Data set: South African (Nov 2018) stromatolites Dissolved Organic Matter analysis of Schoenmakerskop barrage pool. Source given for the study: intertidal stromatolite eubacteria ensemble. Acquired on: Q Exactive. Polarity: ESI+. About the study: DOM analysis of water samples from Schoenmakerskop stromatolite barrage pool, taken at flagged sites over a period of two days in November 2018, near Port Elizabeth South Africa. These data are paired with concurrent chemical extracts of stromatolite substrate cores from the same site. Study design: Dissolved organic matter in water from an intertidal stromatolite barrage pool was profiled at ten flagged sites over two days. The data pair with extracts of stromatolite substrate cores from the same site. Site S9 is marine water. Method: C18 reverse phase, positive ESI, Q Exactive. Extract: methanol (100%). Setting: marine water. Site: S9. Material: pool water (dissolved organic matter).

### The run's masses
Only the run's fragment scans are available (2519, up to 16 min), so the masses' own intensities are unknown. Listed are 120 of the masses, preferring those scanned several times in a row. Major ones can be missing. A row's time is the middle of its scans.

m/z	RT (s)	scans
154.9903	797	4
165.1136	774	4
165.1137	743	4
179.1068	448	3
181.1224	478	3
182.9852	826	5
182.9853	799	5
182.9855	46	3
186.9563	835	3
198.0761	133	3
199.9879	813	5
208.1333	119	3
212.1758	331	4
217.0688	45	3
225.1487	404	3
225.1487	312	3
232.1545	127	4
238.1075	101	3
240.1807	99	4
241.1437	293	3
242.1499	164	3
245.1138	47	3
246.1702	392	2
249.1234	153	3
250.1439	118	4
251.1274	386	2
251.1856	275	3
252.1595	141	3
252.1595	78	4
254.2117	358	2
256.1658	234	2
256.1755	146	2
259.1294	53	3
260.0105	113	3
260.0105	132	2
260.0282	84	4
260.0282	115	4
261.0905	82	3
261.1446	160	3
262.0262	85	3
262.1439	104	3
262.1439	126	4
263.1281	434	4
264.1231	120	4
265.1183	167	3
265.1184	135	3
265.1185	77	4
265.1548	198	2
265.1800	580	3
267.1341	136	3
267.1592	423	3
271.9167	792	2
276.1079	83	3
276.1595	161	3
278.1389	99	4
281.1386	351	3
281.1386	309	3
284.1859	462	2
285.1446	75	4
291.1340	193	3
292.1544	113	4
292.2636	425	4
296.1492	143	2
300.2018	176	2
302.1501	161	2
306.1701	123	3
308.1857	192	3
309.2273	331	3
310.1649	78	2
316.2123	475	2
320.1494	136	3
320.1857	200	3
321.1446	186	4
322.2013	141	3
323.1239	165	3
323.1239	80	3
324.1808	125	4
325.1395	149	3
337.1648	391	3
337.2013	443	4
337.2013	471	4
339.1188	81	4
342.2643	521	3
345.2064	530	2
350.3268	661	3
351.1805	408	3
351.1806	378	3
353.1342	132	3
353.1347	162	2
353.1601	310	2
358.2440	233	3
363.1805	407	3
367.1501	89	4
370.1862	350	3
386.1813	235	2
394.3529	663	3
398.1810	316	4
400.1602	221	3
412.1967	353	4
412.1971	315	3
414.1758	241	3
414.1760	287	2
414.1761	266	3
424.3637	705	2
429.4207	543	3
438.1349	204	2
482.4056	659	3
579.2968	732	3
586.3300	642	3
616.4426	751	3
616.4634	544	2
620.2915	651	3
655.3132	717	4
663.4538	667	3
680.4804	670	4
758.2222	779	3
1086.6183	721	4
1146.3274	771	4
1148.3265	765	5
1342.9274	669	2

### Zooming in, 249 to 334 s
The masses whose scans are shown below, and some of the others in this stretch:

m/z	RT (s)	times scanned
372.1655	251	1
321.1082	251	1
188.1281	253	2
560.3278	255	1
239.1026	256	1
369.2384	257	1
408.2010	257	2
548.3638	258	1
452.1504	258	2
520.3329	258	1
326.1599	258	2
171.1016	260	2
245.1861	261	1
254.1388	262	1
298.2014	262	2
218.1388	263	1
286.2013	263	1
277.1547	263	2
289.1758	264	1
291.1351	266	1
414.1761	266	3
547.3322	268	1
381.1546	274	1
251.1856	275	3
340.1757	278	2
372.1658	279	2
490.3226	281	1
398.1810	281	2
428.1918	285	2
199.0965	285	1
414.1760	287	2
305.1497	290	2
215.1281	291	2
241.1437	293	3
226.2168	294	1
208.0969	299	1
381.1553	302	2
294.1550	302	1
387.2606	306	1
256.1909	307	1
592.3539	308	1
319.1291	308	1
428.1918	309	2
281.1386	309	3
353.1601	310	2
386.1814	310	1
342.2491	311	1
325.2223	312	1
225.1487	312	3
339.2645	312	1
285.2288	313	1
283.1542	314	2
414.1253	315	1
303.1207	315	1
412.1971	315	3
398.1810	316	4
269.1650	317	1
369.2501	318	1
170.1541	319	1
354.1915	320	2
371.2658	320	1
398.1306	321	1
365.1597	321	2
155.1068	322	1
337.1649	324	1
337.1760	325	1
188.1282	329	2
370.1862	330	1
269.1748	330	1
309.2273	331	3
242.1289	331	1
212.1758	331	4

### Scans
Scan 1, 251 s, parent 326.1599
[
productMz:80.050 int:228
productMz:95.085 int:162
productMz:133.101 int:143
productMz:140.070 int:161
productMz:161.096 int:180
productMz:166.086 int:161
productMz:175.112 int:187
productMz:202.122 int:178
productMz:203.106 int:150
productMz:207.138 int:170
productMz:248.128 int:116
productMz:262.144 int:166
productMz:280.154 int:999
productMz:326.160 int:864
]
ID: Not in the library, but it fragments like 3-Pyrrolidineacetic acid, 2-carboxy-4-[(1Z,3E,5R)-5-carboxy-1-methyl-1,3-hexadien-1-yl]-, (2S,3S,4S)- (CC(=CC=CC(C)C(=O)O)C1CNC(C(=O)O)C1CC(=O)O) offset by +14.0157 = +CH2. So [M+H]+ of C16H23NO6. Probably one more CH2 (methylated form or homolog); the site is not known. The scaffold is a hypothesis.
Peaks: 326.160 C16H24NO6+ precursor; 280.154 C15H22NO4+ loss of CH2O2; 262.144 C15H20NO3+ loss of CH2O2 + H2O; 248.128 C14H18NO3+ loss of C2H6O3; 207.138 C13H19O2+; 203.106 C13H15O2+; 202.122 C13H16NO+; 175.112 C12H15O+; 166.086 C9H12NO2+; 161.096 C11H13O+; 140.070 C7H10NO2+; 133.101 C10H13+; 95.085 C7H11+; 80.050 C5H6N+

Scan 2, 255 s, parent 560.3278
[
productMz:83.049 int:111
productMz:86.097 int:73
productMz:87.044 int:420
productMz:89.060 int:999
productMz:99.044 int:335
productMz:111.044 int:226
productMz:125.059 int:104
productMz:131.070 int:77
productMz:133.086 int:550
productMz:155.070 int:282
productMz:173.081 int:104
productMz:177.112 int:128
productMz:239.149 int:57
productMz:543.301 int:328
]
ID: Likely formula C24H46O13 ([M+NH4]+, ion C24H50NO13+).
Peaks: 543.301 C24H47O13+ loss of NH3; 239.149 C10H23O6+; 177.112 C8H17O4+; 173.081 C8H13O4+; 155.070 C8H11O3+; 133.086 C6H13O3+; 131.070 C6H11O3+; 125.059 C7H9O2+; 111.044 C6H7O2+; 99.044 C5H7O2+; 89.060 C4H9O2+; 87.044 C4H7O2+; 83.049 C5H7O+

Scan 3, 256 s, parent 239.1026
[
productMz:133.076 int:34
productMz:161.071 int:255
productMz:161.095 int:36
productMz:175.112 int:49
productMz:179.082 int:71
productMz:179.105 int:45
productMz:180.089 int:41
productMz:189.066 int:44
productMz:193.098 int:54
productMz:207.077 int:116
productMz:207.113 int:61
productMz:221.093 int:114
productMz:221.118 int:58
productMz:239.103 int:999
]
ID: Likely formula C11H14N2O4 ([M+H]+, ion C11H15N2O4+).
Possible structures for C11H14N2O4 [M+H]+ (probability): 3-[5-(3-methoxy-3-oxopropyl)pyrazin-2-yl]propanoic acid, COC(=O)CCc1cnc(CCC(=O)O)cn1: 0.17; other: 0.83
Peaks: 239.103 C11H15N2O4+ precursor; 221.093 C11H13N2O3+ loss of H2O; 207.077 C10H11N2O3+ loss of CH4O; 193.098 C10H13N2O2+ loss of CH2O2; 189.066 C10H9N2O2+; 180.089 C9H12N2O2+•; 179.082 C9H11N2O2+ loss of C2H4O2; 161.071 C9H9N2O+ loss of C2H6O3; 133.076 C8H9N2+

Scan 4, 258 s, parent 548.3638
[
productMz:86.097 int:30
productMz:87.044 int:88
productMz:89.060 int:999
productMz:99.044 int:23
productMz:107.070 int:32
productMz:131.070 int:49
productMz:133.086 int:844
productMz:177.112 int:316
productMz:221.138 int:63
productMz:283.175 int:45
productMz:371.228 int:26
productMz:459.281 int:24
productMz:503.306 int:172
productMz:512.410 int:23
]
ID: Likely formula C24H50O12 ([M+NH4]+, ion C24H54NO12+).
Possible structures for C24H50O12 [M+NH4]+ (probability): CCOCCOCCOCCOCCOCCOCCOCCOCCOCCOCCOCCO (in silico): 0.13; other: 0.87
Peaks: 503.306 C22H47O12+ loss of C2H7N; 283.175 C12H27O7+; 221.138 C10H21O5+; 177.112 C8H17O4+; 133.086 C6H13O3+; 131.070 C6H11O3+; 89.060 C4H9O2+; 87.044 C4H7O2+

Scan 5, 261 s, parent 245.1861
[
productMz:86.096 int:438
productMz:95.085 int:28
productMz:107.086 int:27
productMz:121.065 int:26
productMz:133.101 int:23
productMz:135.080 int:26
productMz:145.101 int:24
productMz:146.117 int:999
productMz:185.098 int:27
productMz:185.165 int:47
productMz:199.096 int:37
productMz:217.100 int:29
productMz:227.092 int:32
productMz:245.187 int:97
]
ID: Likely formula C12H24N2O3 ([M+H]+, ion C12H25N2O3+).
Possible structures for C12H24N2O3 [M+H]+ (probability): COC(=O)C(CC(C)C)NC(=O)C(N)C(C)C: 0.12; other: 0.88
Peaks: 245.187 C12H25N2O3+ precursor; 185.165 C10H21N2O+ loss of C2H4O2; 146.117 C7H16NO2+ loss of C5H9NO; 86.096 C5H12N+

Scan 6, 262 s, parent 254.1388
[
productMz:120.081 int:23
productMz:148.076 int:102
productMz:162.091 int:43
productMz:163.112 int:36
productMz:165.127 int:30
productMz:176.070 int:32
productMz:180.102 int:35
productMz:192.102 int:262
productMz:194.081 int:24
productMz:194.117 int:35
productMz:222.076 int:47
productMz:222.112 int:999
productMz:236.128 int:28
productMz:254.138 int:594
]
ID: Likely formula C13H19NO4 ([M+H]+, ion C13H20NO4+).
Peaks: 254.138 C13H20NO4+ precursor; 222.112 C12H16NO3+ loss of CH4O; 192.102 C11H14NO2+ loss of C2H6O2; 162.091 C10H12NO+ loss of C3H8O3; 148.076 C9H10NO+

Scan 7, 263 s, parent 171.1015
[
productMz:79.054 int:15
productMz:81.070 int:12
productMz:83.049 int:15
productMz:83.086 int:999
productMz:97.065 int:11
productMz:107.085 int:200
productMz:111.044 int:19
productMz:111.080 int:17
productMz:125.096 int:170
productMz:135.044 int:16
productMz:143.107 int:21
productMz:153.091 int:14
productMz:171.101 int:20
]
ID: Ion formula C9H15O3+; adduct and structure open.
Peaks: 171.101 C9H15O3+ precursor; 125.096 C8H13O+ loss of CH2O2; 107.085 C8H11+ loss of CH2O2 + H2O; 83.086 C6H11+ loss of C3H4O3

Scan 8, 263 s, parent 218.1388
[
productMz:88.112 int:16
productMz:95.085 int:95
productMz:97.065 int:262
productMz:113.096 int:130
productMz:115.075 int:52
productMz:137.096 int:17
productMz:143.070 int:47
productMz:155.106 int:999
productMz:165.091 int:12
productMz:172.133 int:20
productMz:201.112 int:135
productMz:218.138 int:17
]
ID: Ion formula C10H20NO4+; adduct and structure open.
Peaks: 218.138 C10H20NO4+ precursor; 201.112 C10H17O4+ loss of NH3; 155.106 C9H15O2+ loss of CH5NO2; 143.070 C7H11O3+ loss of C3H9NO; 115.075 C6H11O2+; 113.096 C7H13O+; 97.065 C6H9O+; 95.085 C7H11+

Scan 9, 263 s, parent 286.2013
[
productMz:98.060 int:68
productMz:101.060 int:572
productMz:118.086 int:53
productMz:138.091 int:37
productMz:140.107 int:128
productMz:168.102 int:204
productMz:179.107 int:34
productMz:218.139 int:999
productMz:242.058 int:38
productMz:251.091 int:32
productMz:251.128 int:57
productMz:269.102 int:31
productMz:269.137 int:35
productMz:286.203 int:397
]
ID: Ion formula C15H28NO4+; adduct and structure open.
Peaks: 286.203 C15H28NO4+ precursor; 218.139 C10H20NO4+ loss of C5H8; 168.102 C9H14NO2+; 140.107 C8H14NO+; 118.086 C5H12NO2+; 101.060 C5H9O2+; 98.060 C5H8NO+

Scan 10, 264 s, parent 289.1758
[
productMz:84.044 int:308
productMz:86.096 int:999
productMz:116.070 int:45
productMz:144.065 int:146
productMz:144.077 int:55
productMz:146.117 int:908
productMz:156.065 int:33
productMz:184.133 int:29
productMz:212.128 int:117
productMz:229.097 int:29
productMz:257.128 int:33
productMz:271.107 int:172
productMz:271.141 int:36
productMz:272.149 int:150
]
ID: Likely formula C13H24N2O5 ([M+H]+, ion C13H25N2O5+).
Possible structures for C13H24N2O5 [M+H]+ (probability): COC(=O)C(N)CCC(=O)NC(CC(C)C)C(=O)OC (in silico): 0.13; other: 0.87
Peaks: 272.149 C13H22NO5+ loss of NH3; 212.128 C11H18NO3+ loss of C2H7NO2; 146.117 C7H16NO2+; 144.065 C6H10NO3+; 116.070 C5H10NO2+; 86.096 C5H12N+; 84.044 C4H6NO+

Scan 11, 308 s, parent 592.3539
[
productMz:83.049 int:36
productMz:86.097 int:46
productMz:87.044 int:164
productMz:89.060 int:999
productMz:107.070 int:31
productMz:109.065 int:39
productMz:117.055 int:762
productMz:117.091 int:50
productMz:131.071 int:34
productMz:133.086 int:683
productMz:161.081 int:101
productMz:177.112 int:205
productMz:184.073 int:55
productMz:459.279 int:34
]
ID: Likely COC(=O)COCCOCCOCCOCCOCCOCCOCCOCCOCCOCCOCCO (C25H50O14, [M+NH4]+).
Possible structures for C25H50O14 [M+NH4]+ (probability): COC(=O)COCCOCCOCCOCCOCCOCCOCCOCCOCCOCCOCCO: 0.71; other: 0.29
Peaks: 177.112 C8H17O4+; 161.081 C7H13O4+; 133.086 C6H13O3+; 117.091 C6H13O2+; 117.055 C5H9O3+; 89.060 C4H9O2+; 87.044 C4H7O2+

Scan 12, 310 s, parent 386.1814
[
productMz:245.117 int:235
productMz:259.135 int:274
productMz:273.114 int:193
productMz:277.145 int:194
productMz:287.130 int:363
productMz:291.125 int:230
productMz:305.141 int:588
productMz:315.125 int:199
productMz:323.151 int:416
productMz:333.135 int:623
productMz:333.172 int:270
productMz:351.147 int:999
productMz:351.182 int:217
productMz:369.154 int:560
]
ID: Ion formula C18H28NO8+; adduct and structure open. This scan alone may not settle the call.

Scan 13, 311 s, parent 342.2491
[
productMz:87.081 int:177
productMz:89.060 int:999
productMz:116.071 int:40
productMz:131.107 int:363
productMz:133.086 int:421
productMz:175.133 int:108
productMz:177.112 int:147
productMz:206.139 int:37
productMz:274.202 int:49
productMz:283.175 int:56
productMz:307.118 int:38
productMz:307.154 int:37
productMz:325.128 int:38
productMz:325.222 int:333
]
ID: [M+NH4]+ of C15H32O7; best candidate, uncertain: CCCOCCOCCOCCOCCOCCOCCO.
Possible structures for C15H32O7 [M+NH4]+ (probability): CCCOCCOCCOCCOCCOCCOCCO: 0.64; other: 0.36
Peaks: 325.222 C15H33O7+ loss of NH3; 283.175 C12H27O7+ loss of C3H9N; 274.202 C14H28NO4+; 177.112 C8H17O4+; 175.133 C9H19O3+; 133.086 C6H13O3+; 131.107 C7H15O2+; 89.060 C4H9O2+; 87.081 C5H11O+

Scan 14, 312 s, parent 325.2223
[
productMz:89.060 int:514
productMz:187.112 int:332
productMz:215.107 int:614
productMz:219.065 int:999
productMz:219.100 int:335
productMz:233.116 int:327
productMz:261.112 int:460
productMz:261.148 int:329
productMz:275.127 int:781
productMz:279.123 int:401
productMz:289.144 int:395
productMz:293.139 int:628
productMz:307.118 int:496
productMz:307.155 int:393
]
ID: Elutes with scan 13, and together they fit one molecule, C15H32O7, as [M+NH4]+ there and [M+H]+ here. The ion is then C15H33O7+.

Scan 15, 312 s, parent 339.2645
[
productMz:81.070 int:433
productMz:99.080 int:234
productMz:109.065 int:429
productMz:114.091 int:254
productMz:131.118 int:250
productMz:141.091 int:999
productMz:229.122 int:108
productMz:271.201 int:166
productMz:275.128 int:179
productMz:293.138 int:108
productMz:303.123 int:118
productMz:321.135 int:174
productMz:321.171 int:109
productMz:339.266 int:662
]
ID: Best ion formula, uncertain: C19H35N2O3+.
Peaks: 339.266 C19H35N2O3+ precursor; 271.201 C14H27N2O3+ loss of C5H8; 141.091 C8H13O2+; 131.118 C6H15N2O+; 114.091 C6H12NO+; 109.065 C7H9O+; 99.080 C6H11O+; 81.070 C6H9+

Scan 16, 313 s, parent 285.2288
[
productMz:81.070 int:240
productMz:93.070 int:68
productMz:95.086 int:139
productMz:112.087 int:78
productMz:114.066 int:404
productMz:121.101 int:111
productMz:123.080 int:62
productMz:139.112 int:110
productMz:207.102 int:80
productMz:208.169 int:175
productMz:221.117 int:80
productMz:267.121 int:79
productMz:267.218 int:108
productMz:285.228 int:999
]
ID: Best ion formula, uncertain: C14H29N4O2+. This scan alone may not settle the call.
Peaks: 285.228 C14H29N4O2+ precursor; 267.218 C14H27N4O+ loss of H2O; 208.169 C13H22NO+ loss of CH7N3O; 139.112 C9H15O+; 123.080 C8H11O+; 121.101 C9H13+; 114.066 C4H8N3O+; 112.087 C5H10N3+; 95.086 C7H11+; 93.070 C7H9+; 81.070 C6H9+

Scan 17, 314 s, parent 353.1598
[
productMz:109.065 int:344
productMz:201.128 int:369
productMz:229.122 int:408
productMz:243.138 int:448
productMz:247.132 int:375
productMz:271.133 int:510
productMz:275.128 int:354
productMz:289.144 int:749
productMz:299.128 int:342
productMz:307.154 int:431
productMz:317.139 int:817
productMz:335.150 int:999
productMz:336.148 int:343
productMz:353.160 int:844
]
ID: Likely formula C18H24O7 ([M+H]+, ion C18H25O7+).
Peaks: 353.160 C18H25O7+ precursor; 317.139 C18H21O5+ loss of 2 H2O; 307.154 C17H23O5+ loss of CH2O2; 299.128 C18H19O4+ loss of 3 H2O; 289.144 C17H21O4+ loss of CH2O2 + H2O; 275.128 C16H19O4+ loss of C2H6O3; 271.133 C17H19O3+; 247.132 C15H19O3+; 243.138 C16H19O2+; 229.122 C15H17O2+; 201.128 C14H17O+; 109.065 C7H9O+

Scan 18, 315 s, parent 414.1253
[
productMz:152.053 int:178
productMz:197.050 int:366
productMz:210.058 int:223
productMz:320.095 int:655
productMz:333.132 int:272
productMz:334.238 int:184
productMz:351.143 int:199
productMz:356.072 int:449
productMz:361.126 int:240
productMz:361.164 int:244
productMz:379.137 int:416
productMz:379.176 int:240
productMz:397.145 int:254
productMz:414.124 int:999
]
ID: No formula scored well. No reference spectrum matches.

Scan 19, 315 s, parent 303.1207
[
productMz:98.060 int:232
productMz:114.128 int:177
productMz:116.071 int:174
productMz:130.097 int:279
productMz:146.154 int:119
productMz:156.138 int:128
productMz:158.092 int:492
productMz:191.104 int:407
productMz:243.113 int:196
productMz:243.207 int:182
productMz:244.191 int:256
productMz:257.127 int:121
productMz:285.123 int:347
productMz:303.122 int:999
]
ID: Ion formula C15H20NaO5+; adduct and structure open. Another ion of the same compound would help confirm this.

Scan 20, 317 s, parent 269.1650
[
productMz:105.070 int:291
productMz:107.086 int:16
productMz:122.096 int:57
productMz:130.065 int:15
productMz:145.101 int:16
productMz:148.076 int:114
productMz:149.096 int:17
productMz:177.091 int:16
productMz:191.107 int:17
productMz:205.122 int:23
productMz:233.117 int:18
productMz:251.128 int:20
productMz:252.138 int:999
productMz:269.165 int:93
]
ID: Tentatively 2-(2-aminoethyl)-N-(2-phenylethyl)benzamide, NCCc1ccccc1C(=O)NCCc1ccccc1 or a related isomer (C17H20N2O, [M+H]+).
Possible structures for C17H20N2O [M+H]+ (probability): 2-(2-aminoethyl)-N-(2-phenylethyl)benzamide, NCCc1ccccc1C(=O)NCCc1ccccc1: 0.32; 2-[2-(aminomethyl)phenyl]-N-(2-phenylethyl)acetamide, NCc1ccccc1CC(=O)NCCc1ccccc1: 0.04; other: 0.64
Peaks: 269.165 C17H21N2O+ precursor; 252.138 C17H18NO+ loss of NH3; 148.076 C9H10NO+; 122.096 C8H12N+; 105.070 C8H9+

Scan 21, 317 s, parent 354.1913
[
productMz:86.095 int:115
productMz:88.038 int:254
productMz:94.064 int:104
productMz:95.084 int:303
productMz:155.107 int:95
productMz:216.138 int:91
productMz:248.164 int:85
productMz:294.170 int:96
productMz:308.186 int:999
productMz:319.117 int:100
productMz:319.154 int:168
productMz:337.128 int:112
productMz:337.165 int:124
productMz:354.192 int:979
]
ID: Likely formula C18H27NO6 ([M+H]+, ion C18H28NO6+). Class: Carboxylic acids and derivatives.
Peaks: 354.192 C18H28NO6+ precursor; 337.165 C18H25O6+ loss of NH3; 319.154 C18H23O5+ loss of H2O + NH3; 308.186 C17H26NO4+ loss of CH2O2; 294.170 C16H24NO4+ loss of C2H4O2; 248.164 C15H22NO2+; 216.138 C14H18NO+; 155.107 C9H15O2+

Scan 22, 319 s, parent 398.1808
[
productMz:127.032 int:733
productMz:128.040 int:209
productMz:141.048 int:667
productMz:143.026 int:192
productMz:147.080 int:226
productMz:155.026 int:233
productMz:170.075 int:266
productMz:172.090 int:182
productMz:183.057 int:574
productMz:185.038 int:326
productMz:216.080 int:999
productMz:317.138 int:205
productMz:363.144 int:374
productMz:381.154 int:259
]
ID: Ion formula C19H28NO8+; adduct and structure open.

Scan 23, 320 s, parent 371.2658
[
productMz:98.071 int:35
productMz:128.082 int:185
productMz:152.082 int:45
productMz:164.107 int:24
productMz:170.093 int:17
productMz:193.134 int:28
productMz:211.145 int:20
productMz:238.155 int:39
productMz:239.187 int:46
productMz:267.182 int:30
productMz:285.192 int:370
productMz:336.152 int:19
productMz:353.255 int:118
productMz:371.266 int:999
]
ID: Best ion formula, uncertain: C18H35N4O4+.
Peaks: 371.266 C18H35N4O4+ precursor; 353.255 C18H33N4O3+ loss of H2O; 285.192 C13H25N4O3+ loss of C5H10O; 267.182 C13H23N4O2+; 239.187 C12H23N4O+; 238.155 C12H20N3O2+; 211.145 C11H19N2O2+; 193.134 C11H17N2O+; 170.093 C7H12N3O2+; 164.107 C10H14NO+; 152.082 C7H10N3O+; 128.082 C5H10N3O+; 98.071 C4H8N3+

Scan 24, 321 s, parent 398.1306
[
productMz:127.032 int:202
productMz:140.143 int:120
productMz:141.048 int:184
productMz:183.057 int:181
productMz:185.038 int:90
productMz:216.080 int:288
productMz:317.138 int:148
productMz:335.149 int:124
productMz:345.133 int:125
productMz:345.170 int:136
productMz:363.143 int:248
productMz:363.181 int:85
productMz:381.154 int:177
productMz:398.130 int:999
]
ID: Reads as calcium adduct ion (CaC17H28NO5S+).

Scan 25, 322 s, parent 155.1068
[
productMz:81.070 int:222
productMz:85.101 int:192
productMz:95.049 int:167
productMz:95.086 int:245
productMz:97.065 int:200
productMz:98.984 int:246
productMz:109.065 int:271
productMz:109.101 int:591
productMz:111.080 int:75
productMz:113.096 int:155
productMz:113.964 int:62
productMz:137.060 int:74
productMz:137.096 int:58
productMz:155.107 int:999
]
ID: Likely formula C9H14O2 ([M+H]+, ion C9H15O2+).
Peaks: 155.107 C9H15O2+ precursor; 137.096 C9H13O+ loss of H2O; 113.096 C7H13O+ loss of C2H2O; 111.080 C7H11O+ loss of C2H4O; 109.101 C8H13+ loss of CH2O2; 109.065 C7H9O+ loss of C2H6O; 97.065 C6H9O+ loss of C3H6O; 95.086 C7H11+ loss of C2H4O2; 95.049 C6H7O+ loss of C3H8O; 85.101 C6H13+ loss of C3H2O2; 81.070 C6H9+ loss of C3H6O2

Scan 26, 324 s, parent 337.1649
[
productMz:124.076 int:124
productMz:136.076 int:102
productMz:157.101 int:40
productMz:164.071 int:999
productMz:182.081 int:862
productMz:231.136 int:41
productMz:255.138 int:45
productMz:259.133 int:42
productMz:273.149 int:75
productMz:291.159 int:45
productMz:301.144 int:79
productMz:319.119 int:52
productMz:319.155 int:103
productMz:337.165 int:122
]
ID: Elutes with scan 21, and together they fit one molecule, C18H27NO6, as [M+H]+ there and [M+H-NH3]+ here. That would make the ion C18H25O6+.

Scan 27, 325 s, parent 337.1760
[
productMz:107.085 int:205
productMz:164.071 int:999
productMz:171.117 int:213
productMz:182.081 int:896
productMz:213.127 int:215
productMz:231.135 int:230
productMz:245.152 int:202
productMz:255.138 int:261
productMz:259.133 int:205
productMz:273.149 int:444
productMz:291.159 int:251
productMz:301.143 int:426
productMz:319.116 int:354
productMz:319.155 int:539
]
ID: Reads as calcium adduct ion (CaC11H29N4O5+).

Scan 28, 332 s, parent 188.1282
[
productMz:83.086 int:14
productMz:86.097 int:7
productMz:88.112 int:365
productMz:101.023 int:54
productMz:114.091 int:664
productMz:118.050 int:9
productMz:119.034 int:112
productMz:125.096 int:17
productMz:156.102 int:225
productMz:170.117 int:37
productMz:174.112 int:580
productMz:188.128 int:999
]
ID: Likely formula C9H17NO3 ([M+H]+, ion C9H18NO3+).
Possible structures for C9H17NO3 [M+H]+ (probability): methyl 3-(3-methylbutylamino)-3-oxopropanoate, COC(=O)CC(=O)NCCC(C)C: 0.11; other: 0.89
Peaks: 188.128 C9H18NO3+ precursor; 174.112 C8H16NO3+ loss of CH2; 170.117 C9H16NO2+ loss of H2O; 156.102 C8H14NO2+ loss of CH4O; 114.091 C6H12NO+ loss of C3H6O2; 101.023 C4H5O3+ loss of C5H13N; 88.112 C5H14N+

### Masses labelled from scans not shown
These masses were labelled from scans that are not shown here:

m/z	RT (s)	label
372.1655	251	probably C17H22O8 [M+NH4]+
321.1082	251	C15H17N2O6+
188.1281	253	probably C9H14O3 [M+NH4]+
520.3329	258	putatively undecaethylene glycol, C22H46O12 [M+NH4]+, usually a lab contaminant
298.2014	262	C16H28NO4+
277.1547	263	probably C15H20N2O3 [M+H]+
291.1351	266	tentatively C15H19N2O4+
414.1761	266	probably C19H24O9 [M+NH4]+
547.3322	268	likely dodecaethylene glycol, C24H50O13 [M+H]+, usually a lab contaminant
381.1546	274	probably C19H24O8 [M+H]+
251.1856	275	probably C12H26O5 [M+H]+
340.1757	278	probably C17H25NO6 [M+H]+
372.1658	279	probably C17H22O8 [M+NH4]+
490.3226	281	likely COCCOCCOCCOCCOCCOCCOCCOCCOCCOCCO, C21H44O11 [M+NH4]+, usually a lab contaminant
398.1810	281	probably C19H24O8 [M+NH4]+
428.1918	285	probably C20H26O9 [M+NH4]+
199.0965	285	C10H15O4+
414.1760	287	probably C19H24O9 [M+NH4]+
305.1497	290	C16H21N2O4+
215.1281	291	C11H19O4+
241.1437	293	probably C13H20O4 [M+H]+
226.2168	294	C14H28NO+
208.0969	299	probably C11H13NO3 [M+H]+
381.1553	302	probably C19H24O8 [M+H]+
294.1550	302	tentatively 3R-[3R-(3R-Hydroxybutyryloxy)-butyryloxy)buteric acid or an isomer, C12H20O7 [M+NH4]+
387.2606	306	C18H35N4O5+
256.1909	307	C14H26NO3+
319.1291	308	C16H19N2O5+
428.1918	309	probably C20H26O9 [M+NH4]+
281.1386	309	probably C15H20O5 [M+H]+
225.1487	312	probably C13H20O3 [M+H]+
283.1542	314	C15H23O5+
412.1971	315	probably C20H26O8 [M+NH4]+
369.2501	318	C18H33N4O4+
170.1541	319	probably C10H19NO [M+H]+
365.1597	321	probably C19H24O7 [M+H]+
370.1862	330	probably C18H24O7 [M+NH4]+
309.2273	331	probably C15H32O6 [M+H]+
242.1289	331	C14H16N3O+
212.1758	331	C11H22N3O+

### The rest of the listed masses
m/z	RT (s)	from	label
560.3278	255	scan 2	probably C24H46O13 [M+NH4]+
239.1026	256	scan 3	probably C11H14N2O4 [M+H]+
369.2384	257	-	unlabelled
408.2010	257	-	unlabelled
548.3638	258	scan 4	probably C24H50O12 [M+NH4]+, in a PEG-type series, so probably a contaminant
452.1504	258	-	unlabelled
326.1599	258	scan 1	probably C16H23NO6 [M+H]+
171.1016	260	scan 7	C9H15O3+
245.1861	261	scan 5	probably C12H24N2O3 [M+H]+
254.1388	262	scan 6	probably C13H19NO4 [M+H]+
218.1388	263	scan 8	C10H20NO4+
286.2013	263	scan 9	C15H28NO4+
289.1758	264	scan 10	probably C13H24N2O5 [M+H]+
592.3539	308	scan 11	likely COC(=O)COCCOCCOCCOCCOCCOCCOCCOCCOCCOCCOCCO, C25H50O14 [M+NH4]+, usually a lab contaminant
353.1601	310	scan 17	probably C18H24O7 [M+H]+
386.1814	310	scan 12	probably C18H28NO8+
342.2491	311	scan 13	tentatively CCCOCCOCCOCCOCCOCCOCCO, C15H32O7 [M+NH4]+, usually a lab contaminant
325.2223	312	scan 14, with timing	probably [M+H]+ of the molecule that gives 342.2491 (tentatively CCCOCCOCCOCCOCCOCCOCCO), usually a lab contaminant
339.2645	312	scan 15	tentatively C19H35N2O3+
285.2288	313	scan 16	tentatively C14H29N4O2+
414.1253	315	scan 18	unlabelled
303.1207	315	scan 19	probably C15H20NaO5+
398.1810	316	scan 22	probably C19H28NO8+
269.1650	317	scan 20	tentatively 2-(2-aminoethyl)-N-(2-phenylethyl)benzamide or an isomer, C17H20N2O [M+H]+
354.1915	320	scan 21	probably C18H27NO6 [M+H]+
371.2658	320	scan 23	tentatively C18H35N4O4+
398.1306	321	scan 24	probably a calcium adduct ion
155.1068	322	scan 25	probably C9H14O2 [M+H]+
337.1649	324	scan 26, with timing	probably [M+H-NH3]+ of the molecule that gives 354.1915 (C18H27NO6)
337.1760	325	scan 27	probably a calcium adduct ion
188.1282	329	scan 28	probably C9H17NO3 [M+H]+
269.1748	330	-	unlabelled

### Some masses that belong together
- At 311 s, 2 masses probably come from one molecule, tentatively CCCOCCOCCOCCOCCOCCOCCO (C15H32O7), usually a lab contaminant: 342.2491 [M+NH4]+ and 325.2223 [M+H]+.
- At 320 s, 2 masses probably come from one molecule, C18H27NO6: 354.1915 [M+H]+ and 337.1649 [M+H-NH3]+.